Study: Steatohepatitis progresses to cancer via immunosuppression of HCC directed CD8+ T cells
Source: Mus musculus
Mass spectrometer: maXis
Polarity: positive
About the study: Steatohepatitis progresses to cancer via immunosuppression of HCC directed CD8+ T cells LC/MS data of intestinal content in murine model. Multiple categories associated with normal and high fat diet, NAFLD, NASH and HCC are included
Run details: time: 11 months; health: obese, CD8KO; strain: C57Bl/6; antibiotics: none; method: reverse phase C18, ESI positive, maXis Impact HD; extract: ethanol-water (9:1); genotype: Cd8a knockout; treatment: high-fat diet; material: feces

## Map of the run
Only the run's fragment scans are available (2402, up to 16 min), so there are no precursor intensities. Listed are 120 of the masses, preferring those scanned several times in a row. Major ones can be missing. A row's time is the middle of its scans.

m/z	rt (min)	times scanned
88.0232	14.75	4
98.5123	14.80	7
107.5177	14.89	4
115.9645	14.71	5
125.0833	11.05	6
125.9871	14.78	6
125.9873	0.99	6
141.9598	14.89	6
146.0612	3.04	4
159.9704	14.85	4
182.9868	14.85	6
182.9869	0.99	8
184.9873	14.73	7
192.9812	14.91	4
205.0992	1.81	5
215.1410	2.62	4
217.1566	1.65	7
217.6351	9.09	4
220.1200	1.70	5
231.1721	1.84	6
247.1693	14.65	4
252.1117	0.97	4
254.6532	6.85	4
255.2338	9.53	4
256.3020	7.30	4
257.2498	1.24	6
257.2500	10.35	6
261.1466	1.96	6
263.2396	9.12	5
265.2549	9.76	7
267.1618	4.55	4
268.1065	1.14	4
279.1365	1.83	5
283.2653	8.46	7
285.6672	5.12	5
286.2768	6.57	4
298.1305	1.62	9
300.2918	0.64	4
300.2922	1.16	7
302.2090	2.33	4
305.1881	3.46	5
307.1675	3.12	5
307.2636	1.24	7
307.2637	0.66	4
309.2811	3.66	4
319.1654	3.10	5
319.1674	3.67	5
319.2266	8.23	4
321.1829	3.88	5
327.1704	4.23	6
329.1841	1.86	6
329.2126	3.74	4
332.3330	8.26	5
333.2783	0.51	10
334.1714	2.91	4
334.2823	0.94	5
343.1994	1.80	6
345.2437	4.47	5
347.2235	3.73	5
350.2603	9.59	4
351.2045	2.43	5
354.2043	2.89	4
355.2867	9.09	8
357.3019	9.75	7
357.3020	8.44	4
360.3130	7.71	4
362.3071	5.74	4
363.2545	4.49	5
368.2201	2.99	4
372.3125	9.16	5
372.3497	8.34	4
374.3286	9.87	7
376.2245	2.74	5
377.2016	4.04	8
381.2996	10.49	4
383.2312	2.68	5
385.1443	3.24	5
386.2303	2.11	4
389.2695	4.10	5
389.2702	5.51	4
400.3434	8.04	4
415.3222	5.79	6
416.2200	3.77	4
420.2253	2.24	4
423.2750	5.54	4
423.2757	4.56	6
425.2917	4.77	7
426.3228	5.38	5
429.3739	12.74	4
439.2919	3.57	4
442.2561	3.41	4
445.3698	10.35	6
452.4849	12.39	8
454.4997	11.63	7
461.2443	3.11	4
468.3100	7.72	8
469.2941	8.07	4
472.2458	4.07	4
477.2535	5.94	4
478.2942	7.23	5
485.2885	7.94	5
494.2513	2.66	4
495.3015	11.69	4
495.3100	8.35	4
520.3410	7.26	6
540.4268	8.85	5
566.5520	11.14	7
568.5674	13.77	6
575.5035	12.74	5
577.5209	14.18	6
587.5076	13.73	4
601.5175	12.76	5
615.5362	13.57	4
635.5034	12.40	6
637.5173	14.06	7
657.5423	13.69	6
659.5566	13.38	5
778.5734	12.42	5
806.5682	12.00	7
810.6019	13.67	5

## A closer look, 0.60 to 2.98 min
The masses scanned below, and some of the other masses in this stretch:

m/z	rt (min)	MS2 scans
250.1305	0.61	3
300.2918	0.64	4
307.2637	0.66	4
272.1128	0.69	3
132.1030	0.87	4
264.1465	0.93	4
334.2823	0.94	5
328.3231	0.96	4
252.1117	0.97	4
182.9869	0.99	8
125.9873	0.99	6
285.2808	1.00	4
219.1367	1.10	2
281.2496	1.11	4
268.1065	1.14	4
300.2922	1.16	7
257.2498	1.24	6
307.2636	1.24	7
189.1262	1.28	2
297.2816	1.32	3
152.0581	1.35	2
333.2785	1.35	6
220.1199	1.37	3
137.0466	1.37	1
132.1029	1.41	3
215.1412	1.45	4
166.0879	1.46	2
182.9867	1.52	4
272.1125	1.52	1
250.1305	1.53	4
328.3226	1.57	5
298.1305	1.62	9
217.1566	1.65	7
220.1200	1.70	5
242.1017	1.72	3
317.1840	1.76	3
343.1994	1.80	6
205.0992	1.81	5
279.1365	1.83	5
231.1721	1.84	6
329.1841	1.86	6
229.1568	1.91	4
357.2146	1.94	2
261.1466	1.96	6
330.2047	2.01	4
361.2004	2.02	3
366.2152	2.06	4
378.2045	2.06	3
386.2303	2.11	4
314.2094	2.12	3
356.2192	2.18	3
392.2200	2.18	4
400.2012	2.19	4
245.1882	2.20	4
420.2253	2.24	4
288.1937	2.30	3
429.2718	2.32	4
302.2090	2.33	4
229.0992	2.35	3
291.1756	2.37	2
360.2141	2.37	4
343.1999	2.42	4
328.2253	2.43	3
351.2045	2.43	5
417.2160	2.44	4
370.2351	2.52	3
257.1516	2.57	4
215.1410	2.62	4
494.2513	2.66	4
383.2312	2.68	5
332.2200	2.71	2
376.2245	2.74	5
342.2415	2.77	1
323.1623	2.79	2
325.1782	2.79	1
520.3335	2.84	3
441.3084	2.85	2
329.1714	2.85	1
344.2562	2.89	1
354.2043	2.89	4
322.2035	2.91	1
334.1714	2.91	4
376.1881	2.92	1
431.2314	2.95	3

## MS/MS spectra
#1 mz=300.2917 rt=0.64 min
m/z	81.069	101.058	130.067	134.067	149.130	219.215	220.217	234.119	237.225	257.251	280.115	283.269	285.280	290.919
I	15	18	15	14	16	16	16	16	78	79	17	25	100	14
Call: Tentative composition C18H38NO2+.

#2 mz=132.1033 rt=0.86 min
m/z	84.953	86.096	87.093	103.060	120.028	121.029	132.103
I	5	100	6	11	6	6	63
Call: Ion C6H14NO2+, likely [M+H]+ of C6H13NO2; structure open. A better scan would help confirm this. Confidence 0.82.
Annotated peaks: 86.096: C5H12N+ loss of CH2O2; 132.103: precursor
Chance of each structure for C6H13NO2 [M+H]+: Isoleucine, CCC(C)C(N)C(=O)O, p=24%; Leucine, CC(C)CC(N)C(=O)O, p=4%; not listed, p=72%

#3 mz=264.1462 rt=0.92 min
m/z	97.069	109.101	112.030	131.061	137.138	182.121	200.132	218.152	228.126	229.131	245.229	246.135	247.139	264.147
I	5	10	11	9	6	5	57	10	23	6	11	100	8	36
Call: Tentative composition C11H22NO6+. A better scan would help confirm this. Confidence 0.77.
Annotated peaks: 109.101: C8H13+; 228.126: C11H18NO4+ loss of 2 H2O; 246.135: C11H20NO5+ loss of H2O; 264.147: precursor

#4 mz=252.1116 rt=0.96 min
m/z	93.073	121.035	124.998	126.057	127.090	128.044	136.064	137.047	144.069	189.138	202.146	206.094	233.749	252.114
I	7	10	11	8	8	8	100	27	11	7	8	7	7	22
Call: Ion C10H14N5O3+, likely [M+H]+ of C10H13N5O3; structure open. A better scan would help confirm this. Confidence 0.86.
Annotated peaks: 124.998: C4HN2O3+; 126.057: C6H8NO2+; 128.044: C4H6N3O2+; 137.047: C5H5N4O+
Chance of each structure for C10H13N5O3 [M+H]+: cordycepin, Nc1ncnc2c1ncn2C1OC(CO)CC1O, p=18%; Deoxyadenosine, Nc1ncnc2c1ncn2C1CC(O)C(CO)O1, p=6%; 5'-deoxyadenosine, CC1OC(n2cnc3c(N)ncnc32)C(O)C1O, p=3%; [2-[(6-aminopurin-9-yl)methyl]-1,3-dioxolan-4-yl]methanol, Nc1ncnc2c1ncn2CC1OCC(CO)O1, p=3%; not listed, p=70%

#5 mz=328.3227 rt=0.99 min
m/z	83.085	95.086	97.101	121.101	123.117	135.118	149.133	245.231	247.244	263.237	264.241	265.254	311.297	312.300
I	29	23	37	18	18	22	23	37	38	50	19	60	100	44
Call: Ion C20H42NO2+, likely [M+NH4]+ of C20H38O2; structure open. Confidence 0.86.
Annotated peaks: 83.085: C6H11+; 95.086: C7H11+; 97.101: C7H13+; 121.101: C9H13+; 123.117: C9H15+; 135.118: C10H15+; 149.133: C11H17+; 247.244: C18H31+; 265.254: C18H33O+; 311.297: C20H39O2+ loss of NH3

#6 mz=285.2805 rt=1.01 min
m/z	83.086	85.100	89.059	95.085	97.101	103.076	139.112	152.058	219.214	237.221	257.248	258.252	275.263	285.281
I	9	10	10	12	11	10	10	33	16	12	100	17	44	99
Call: [M+H]+ of C18H36O2; a weak lead is ethyl hexadecanoate, CCCCCCCCCCCCCCCC(=O)OCC or something close to it. Confidence 0.51. Likely class: Fatty Acyls.
Annotated peaks: 83.086: C6H11+; 85.100: C6H13+; 95.085: C7H11+; 97.101: C7H13+; 103.076: C5H11O2+; 139.112: C9H15O+; 219.214: C16H27+; 237.221: C16H29O+; 257.248: C16H33O2+ loss of C2H4; 285.281: precursor
Chance of each structure for C18H36O2 [M+H]+: ethyl hexadecanoate, CCCCCCCCCCCCCCCC(=O)OCC, p=7%; stearic acid, CCCCCCCCCCCCCCCCCC(=O)O, p=4%; not listed, p=89%

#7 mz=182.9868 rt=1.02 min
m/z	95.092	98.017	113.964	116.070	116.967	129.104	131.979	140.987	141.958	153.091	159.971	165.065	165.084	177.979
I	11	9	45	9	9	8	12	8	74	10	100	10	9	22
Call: Likely inorganic or metal-containing ion. Confidence 0.80.

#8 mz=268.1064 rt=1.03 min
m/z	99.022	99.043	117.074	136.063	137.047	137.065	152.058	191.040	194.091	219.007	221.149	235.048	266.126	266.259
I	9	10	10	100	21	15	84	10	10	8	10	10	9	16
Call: Ion C10H14N5O4+, likely [M+H]+ of C10H13N5O4; structure open. A better scan would help confirm this. Confidence 0.81.
Annotated peaks: 136.063: C5H6N5+; 137.047: C5H5N4O+; 152.058: C5H6N5O+
Chance of each structure for C10H13N5O4 [M+H]+: Adenosine, Nc1ncnc2c1ncn2C1OC(CO)C(O)C1O, p=13%; Nc1nc(=O)c2ncn(C3OC(CO)CC3O)c2[nH]1, p=5%; not listed, p=82%

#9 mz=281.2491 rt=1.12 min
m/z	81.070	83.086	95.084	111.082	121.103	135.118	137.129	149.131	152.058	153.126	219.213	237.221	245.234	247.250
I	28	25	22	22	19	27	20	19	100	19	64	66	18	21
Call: Tentative composition C18H33O2+. A better scan would help confirm this. Some main peaks are unassigned, so the spectrum may be mixed.

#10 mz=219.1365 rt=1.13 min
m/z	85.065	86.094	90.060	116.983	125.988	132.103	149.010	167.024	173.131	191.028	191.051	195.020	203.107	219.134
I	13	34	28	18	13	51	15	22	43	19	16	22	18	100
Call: The ion is C9H19N2O4+. A better scan would help confirm this.

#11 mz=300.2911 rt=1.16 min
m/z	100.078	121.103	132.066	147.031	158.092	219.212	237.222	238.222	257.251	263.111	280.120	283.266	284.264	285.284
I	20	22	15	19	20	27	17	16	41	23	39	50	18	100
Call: Tentative composition C18H38NO2+. Some main peaks are unassigned, so the spectrum may be mixed.

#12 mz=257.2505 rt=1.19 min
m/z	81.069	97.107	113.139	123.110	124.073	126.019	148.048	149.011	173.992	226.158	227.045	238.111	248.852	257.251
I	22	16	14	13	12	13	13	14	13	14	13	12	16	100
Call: Tentative composition C16H33O2+. May be an in-source fragment. Some main peaks are unassigned, so the spectrum may be mixed.

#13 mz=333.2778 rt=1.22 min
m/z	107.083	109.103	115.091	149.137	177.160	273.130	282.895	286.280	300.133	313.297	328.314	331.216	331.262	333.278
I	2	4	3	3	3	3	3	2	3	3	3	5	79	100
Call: The ion is C20H38NaO2+. This ion alone may not settle the call.

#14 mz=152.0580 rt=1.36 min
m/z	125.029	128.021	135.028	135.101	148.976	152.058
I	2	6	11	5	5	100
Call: The ion is C5H6N5O+. A better scan would help confirm this.

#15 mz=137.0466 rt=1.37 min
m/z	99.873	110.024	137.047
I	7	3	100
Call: The ion is C5H5N4O+. A better scan would help confirm this.

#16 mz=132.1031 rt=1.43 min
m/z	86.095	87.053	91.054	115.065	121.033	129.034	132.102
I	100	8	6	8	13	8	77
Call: Ion C6H14NO2+, likely [M+H]+ of C6H13NO2; structure open. Confidence 0.89. Likely class: Carboxylic acids and derivatives.
Annotated peaks: 86.095: C5H12N+ loss of CH2O2; 132.102: precursor
Chance of each structure for C6H13NO2 [M+H]+: Leucine, CC(C)CC(N)C(=O)O, p=47%; not listed, p=53%

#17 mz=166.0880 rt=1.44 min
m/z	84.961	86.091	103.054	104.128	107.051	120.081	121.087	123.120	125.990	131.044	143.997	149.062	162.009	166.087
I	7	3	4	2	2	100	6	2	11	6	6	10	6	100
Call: [M+H]+ of C9H11NO2; best candidate, uncertain: Phenylalanine, NC(Cc1ccccc1)C(=O)O. A better scan would help confirm this. Confidence 0.57.
Annotated peaks: 103.054: C8H7+ loss of CH5NO2; 120.081: C8H10N+ loss of CH2O2; 149.062: C9H9O2+ loss of NH3; 166.087: precursor
Chance of each structure for C9H11NO2 [M+H]+: Phenylalanine, NC(Cc1ccccc1)C(=O)O, p=57%; not listed, p=43%

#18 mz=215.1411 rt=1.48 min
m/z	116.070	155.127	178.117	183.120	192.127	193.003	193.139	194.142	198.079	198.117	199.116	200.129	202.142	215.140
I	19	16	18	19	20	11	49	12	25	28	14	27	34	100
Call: Tentative composition C10H19N2O3+. A better scan would help confirm this. Some main peaks are unassigned, so the spectrum may be mixed.

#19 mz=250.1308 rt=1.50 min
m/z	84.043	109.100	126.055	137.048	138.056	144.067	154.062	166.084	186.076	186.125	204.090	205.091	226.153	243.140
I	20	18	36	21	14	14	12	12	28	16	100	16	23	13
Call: Tentative composition C10H20NO6+. A better scan would help confirm this. Confidence 0.75.
Annotated peaks: 109.100: C8H13+; 126.055: C6H8NO2+; 138.056: C7H8NO2+; 144.067: C6H10NO3+; 186.076: C8H12NO4+; 204.090: C8H14NO5+ loss of C2H6O
Chance of each structure for C10H19NO6 [M+H]+: CCOC1OC(CO)C(O)C(O)C1NC(C)=O, p=21%; COC1OC(CO)C(O)C(OC)C1NC(C)=O, p=10%; not listed, p=69%

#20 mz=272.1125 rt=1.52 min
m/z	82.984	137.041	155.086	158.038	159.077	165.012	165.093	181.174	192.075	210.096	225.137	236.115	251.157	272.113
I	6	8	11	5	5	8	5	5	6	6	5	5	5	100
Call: Tentative composition C10H19NNaO6+. This ion alone may not settle the call.

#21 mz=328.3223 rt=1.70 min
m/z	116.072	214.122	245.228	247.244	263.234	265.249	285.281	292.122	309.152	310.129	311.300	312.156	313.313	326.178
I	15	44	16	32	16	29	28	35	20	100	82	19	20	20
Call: Tentative composition C20H42NO2+. Some main peaks are unassigned, so the spectrum may be mixed.

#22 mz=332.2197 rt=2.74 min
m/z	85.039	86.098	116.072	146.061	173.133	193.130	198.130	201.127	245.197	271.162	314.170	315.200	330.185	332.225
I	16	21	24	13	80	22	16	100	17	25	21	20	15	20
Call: Tentative composition C15H30N3O5+. A better scan would help confirm this. Confidence 0.86.
Annotated peaks: 85.039: C3H5N2O+; 86.098: C5H12N+; 116.072: C5H10NO2+; 146.061: C9H8NO+; 173.133: C13H17+; 198.130: C14H16N+
Chance of each structure for C15H29N3O5 [M+H]+: Ser-Leu-Leu, CC(C)CC(NC(=O)C(CC(C)C)NC(=O)C(N)CO)C(=O)O, p=16%; Ser-Ile-Ile, CCC(C)C(NC(=O)C(NC(=O)C(N)CO)C(C)CC)C(=O)O, p=13%; Ser-Ile-Leu, CCC(C)C(NC(=O)C(N)CO)C(=O)NC(CC(C)C)C(=O)O, p=9%; Ser-Leu-Ile, CCC(C)C(NC(=O)C(CC(C)C)NC(=O)C(N)CO)C(=O)O, p=7%; not listed, p=55%

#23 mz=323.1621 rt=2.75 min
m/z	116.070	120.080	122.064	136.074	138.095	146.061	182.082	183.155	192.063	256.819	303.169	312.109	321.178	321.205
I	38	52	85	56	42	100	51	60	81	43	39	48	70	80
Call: Tentative composition C16H23N2O5+. A better scan would help confirm this.

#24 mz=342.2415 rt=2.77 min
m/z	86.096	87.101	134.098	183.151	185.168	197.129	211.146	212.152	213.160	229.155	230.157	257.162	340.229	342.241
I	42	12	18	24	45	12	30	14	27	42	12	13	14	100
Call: Tentative composition C17H32N3O4+. Confidence 0.56.
Annotated peaks: 86.096: C5H12N+; 134.098: C9H12N+; 183.151: C10H19N2O+; 185.168: C10H21N2O+; 197.129: C10H17N2O2+; 211.146: C11H19N2O2+; 213.160: C11H21N2O2+; 229.155: C11H21N2O3+; 342.241: precursor
Chance of each structure for C17H31N3O4 [M+H]+: diprotin A, CCC(C)C(N)C(=O)N1CCCC1C(=O)NC(C(=O)O)C(C)CC, p=12%; Leu-Pro-Ile, CCC(C)C(NC(=O)C1CCCN1C(=O)C(N)CC(C)C)C(=O)O, p=7%; Leu-Leu-Pro, CC(C)CC(N)C(=O)NC(CC(C)C)C(=O)N1CCCC1C(=O)O, p=5%; Leu-Pro-Leu, CC(C)CC(N)C(=O)N1CCCC1C(=O)NC(CC(C)C)C(=O)O, p=3%; not listed, p=73%

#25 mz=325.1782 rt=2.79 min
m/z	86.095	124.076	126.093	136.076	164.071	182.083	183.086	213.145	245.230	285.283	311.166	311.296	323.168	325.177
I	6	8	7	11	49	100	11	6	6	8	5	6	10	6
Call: Tentative composition C16H25N2O5+. This spectrum alone may not be enough to confirm it. Confidence 0.64.
Annotated peaks: 86.095: C5H12N+; 124.076: C7H10NO+; 126.093: C7H12NO+; 136.076: C8H10NO+; 164.071: C9H10NO2+; 182.083: C9H12NO3+; 325.177: precursor

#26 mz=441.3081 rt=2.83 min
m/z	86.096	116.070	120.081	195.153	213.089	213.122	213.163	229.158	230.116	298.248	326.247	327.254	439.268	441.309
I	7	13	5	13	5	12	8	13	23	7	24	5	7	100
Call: Ion C22H41N4O5+, likely [M+H]+ of C22H40N4O5; structure open. A better scan would help confirm this. Confidence 0.87.
Annotated peaks: 86.096: C5H12N+; 116.070: C5H10NO2+; 120.081: C8H10N+; 213.089: C9H13N2O4+; 230.116: C9H16N3O4+; 298.248: C16H32N3O2+; 326.247: C17H32N3O3+; 441.309: precursor

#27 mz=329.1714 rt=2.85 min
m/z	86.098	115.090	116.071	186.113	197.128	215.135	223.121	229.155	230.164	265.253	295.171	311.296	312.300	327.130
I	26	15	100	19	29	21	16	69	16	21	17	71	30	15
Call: Tentative composition C15H25N2O6+. A better scan would help confirm this. Confidence 0.79.
Annotated peaks: 86.098: C5H12N+; 116.071: C5H10NO2+; 186.113: C9H16NO3+; 197.128: C10H17N2O2+; 229.155: C11H21N2O3+

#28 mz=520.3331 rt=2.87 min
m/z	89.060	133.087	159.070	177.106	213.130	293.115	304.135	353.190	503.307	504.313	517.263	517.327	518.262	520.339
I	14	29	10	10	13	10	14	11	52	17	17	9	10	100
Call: Tentative composition C22H50NO12+. A better scan would help confirm this.

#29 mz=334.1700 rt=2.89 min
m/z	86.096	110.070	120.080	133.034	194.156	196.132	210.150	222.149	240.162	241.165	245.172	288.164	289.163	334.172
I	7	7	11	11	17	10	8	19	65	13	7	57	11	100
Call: Ion C15H28NO5S+, likely [M+H]+ of C15H27NO5S; structure open. Confidence 0.86. Likely class: Carboxylic acids and derivatives. A better scan would help confirm this.
Annotated peaks: 86.096: C5H12N+; 120.080: C8H10N+; 133.034: C5H9O2S+; 194.156: C12H20NO+; 196.132: C11H18NO2+; 210.150: C12H20NO2+; 222.149: C13H20NO2+; 240.162: C13H22NO3+ loss of C2H6O2S; 288.164: C14H26NO3S+ loss of CH2O2; 334.172: precursor
Chance of each structure for C15H27NO5S [M+H]+: CSCCC(NC(=O)CCCCCCCCC(=O)O)C(=O)O (in silico), p=13%; not listed, p=87%

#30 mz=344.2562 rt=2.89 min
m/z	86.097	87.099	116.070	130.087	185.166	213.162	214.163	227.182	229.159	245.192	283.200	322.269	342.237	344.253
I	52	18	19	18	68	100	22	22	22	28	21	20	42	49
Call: Ion C17H34N3O4+, likely [M+H]+ of C17H33N3O4; structure open. A better scan would help confirm this. Confidence 0.73.
Annotated peaks: 86.097: C5H12N+; 116.070: C5H10NO2+; 130.087: C6H12NO2+; 185.166: C10H21N2O+; 283.200: C15H27N2O3+ loss of C2H7NO; 344.253: precursor
Chance of each structure for C17H33N3O4 [M+H]+: Ile-Val-Ile, CCC(C)C(N)C(=O)NC(C(=O)NC(C(=O)O)C(C)CC)C(C)C, p=15%; Leu-Val-Ile, CCC(C)C(NC(=O)C(NC(=O)C(N)CC(C)C)C(C)C)C(=O)O, p=6%; Leu-Val-Leu, CC(C)CC(N)C(=O)NC(C(=O)NC(CC(C)C)C(=O)O)C(C)C, p=4%; Val-Ile-Ile, CCC(C)C(NC(=O)C(NC(=O)C(N)C(C)C)C(C)CC)C(=O)O, p=4%; Ile-Val-Leu, CCC(C)C(N)C(=O)NC(C(=O)NC(CC(C)C)C(=O)O)C(C)C, p=4%; not listed, p=67%

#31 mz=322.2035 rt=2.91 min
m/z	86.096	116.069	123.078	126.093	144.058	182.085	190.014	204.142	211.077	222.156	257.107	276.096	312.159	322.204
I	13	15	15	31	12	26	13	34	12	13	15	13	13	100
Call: Tentative composition C18H28NO4+. A better scan would help confirm this.

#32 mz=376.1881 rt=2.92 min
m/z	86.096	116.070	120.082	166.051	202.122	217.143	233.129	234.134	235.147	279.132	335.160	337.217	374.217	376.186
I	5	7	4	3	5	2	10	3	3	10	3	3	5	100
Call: Ion C19H26N3O5+, likely [M+H]+ of C19H25N3O5; structure open. A better scan would help confirm this. Confidence 0.73.
Annotated peaks: 86.096: C5H12N+; 116.070: C5H10NO2+; 120.082: C8H10N+; 166.051: C8H8NO3+; 202.122: C13H16NO+; 233.129: C13H17N2O2+; 335.160: C17H23N2O5+ loss of C2H3N; 376.186: precursor

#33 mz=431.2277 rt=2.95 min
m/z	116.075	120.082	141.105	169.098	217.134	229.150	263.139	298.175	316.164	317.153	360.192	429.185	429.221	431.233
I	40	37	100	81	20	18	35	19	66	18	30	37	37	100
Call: Ion C22H31N4O5+, likely [M+H]+ of C22H30N4O5; structure open. A better scan would help confirm this. Confidence 0.81.
Annotated peaks: 120.082: C8H10N+; 141.105: C7H13N2O+; 169.098: C8H13N2O2+; 217.134: C13H17N2O+; 298.175: C14H24N3O4+; 316.164: C17H22N3O3+; 317.153: C17H21N2O4+; 360.192: C19H26N3O4+ loss of C3H5NO; 431.233: precursor
Chance of each structure for C22H30N4O5 [M+H]+: CC(N)C(=O)N1CCCC1C(=O)NC(Cc1ccccc1)C(=O)N1CCCC1C(=O)O (in silico), p=7%; CC(NC(=O)C1CCCN1)C(=O)NC(Cc1ccccc1)C(=O)N1CCCC1C(=O)O (in silico), p=3%; not listed, p=90%

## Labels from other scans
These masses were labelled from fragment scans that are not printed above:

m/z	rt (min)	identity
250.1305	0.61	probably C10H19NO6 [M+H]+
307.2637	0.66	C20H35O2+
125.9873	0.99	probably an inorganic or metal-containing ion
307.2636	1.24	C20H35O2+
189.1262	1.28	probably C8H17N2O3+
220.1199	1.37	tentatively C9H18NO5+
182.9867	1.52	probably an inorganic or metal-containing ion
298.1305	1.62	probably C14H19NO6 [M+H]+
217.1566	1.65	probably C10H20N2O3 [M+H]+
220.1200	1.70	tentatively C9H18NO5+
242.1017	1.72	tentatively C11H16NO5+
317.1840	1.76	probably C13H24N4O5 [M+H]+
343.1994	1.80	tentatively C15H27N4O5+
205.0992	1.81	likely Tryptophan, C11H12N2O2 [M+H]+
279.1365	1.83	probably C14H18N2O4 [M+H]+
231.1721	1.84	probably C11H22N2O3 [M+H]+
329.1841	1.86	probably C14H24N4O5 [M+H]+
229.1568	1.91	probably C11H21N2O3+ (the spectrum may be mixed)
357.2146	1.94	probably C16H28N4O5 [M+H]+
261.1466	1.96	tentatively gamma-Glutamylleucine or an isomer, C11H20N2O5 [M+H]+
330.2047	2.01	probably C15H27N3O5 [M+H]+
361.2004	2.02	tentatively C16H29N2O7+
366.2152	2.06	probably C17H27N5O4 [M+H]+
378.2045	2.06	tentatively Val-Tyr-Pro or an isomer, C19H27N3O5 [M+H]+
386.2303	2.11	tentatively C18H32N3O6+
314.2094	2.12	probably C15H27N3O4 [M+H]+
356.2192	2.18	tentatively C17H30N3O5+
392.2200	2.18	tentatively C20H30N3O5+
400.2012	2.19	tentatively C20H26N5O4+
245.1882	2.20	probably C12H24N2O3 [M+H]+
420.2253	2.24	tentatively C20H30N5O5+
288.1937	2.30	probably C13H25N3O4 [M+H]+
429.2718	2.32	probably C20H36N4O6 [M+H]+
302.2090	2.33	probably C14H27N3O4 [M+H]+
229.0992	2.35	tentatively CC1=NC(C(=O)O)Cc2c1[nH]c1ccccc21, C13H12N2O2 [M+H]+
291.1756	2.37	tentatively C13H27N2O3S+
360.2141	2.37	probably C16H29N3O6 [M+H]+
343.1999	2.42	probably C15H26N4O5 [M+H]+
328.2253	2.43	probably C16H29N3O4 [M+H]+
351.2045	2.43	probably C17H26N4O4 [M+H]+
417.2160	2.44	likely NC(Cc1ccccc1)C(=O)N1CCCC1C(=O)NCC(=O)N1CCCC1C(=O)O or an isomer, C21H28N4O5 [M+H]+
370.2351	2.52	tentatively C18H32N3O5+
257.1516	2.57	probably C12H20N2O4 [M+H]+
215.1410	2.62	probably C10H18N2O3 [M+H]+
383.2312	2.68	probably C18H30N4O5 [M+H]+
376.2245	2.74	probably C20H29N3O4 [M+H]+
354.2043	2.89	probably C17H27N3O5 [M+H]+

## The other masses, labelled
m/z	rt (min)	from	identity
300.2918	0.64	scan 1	tentatively C18H38NO2+
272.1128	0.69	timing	probably [M+Na]+ of the molecule that gives 250.1305 (C10H19NO6)
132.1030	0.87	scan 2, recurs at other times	probably C6H13NO2 [M+H]+ (perhaps background, or a peak's tail)
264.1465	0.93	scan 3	tentatively C11H22NO6+
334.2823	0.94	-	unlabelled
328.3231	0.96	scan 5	probably C20H38O2 [M+NH4]+
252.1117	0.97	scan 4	probably C10H13N5O3 [M+H]+
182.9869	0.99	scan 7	probably an inorganic or metal-containing ion
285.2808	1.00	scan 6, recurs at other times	tentatively ethyl hexadecanoate or an isomer, C18H36O2 [M+H]+ (perhaps background, or a peak's tail)
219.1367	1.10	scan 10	probably C9H19N2O4+
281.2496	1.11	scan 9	tentatively C18H33O2+ (the spectrum may be mixed)
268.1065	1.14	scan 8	probably C10H13N5O4 [M+H]+
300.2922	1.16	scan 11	tentatively C18H38NO2+ (the spectrum may be mixed)
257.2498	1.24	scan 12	tentatively C16H33O2+ (the spectrum may be mixed)
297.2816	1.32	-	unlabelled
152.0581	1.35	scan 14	probably C5H6N5O+
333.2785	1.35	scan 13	probably C20H38NaO2+
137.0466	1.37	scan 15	probably C5H5N4O+
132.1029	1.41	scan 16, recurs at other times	probably C6H13NO2 [M+H]+ (perhaps background, or a peak's tail)
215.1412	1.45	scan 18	tentatively C10H19N2O3+ (the spectrum may be mixed)
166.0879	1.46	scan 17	tentatively Phenylalanine, C9H11NO2 [M+H]+
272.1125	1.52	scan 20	tentatively C10H19NNaO6+
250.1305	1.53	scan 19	tentatively C10H20NO6+
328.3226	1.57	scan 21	tentatively C20H42NO2+ (the spectrum may be mixed)
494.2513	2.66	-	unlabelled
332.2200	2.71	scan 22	tentatively C15H30N3O5+
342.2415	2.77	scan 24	tentatively C17H32N3O4+
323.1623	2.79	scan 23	tentatively C16H23N2O5+
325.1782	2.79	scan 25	tentatively C16H25N2O5+
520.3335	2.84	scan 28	tentatively C22H50NO12+
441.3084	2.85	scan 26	probably C22H40N4O5 [M+H]+
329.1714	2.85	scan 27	tentatively C15H25N2O6+
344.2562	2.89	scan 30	probably C17H33N3O4 [M+H]+
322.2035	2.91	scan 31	tentatively C18H28NO4+
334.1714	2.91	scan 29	probably C15H27NO5S [M+H]+
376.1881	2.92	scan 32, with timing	probably C19H25N3O5 [M+H]+, though it may just be [M+Na]+ of the molecule that gives 354.2043 (C17H27N3O5)
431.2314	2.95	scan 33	probably C22H30N4O5 [M+H]+

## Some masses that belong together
- At 0.61 min, 2 masses probably come from one molecule, C10H19NO6: 250.1305 [M+H]+ and 272.1128 [M+Na]+.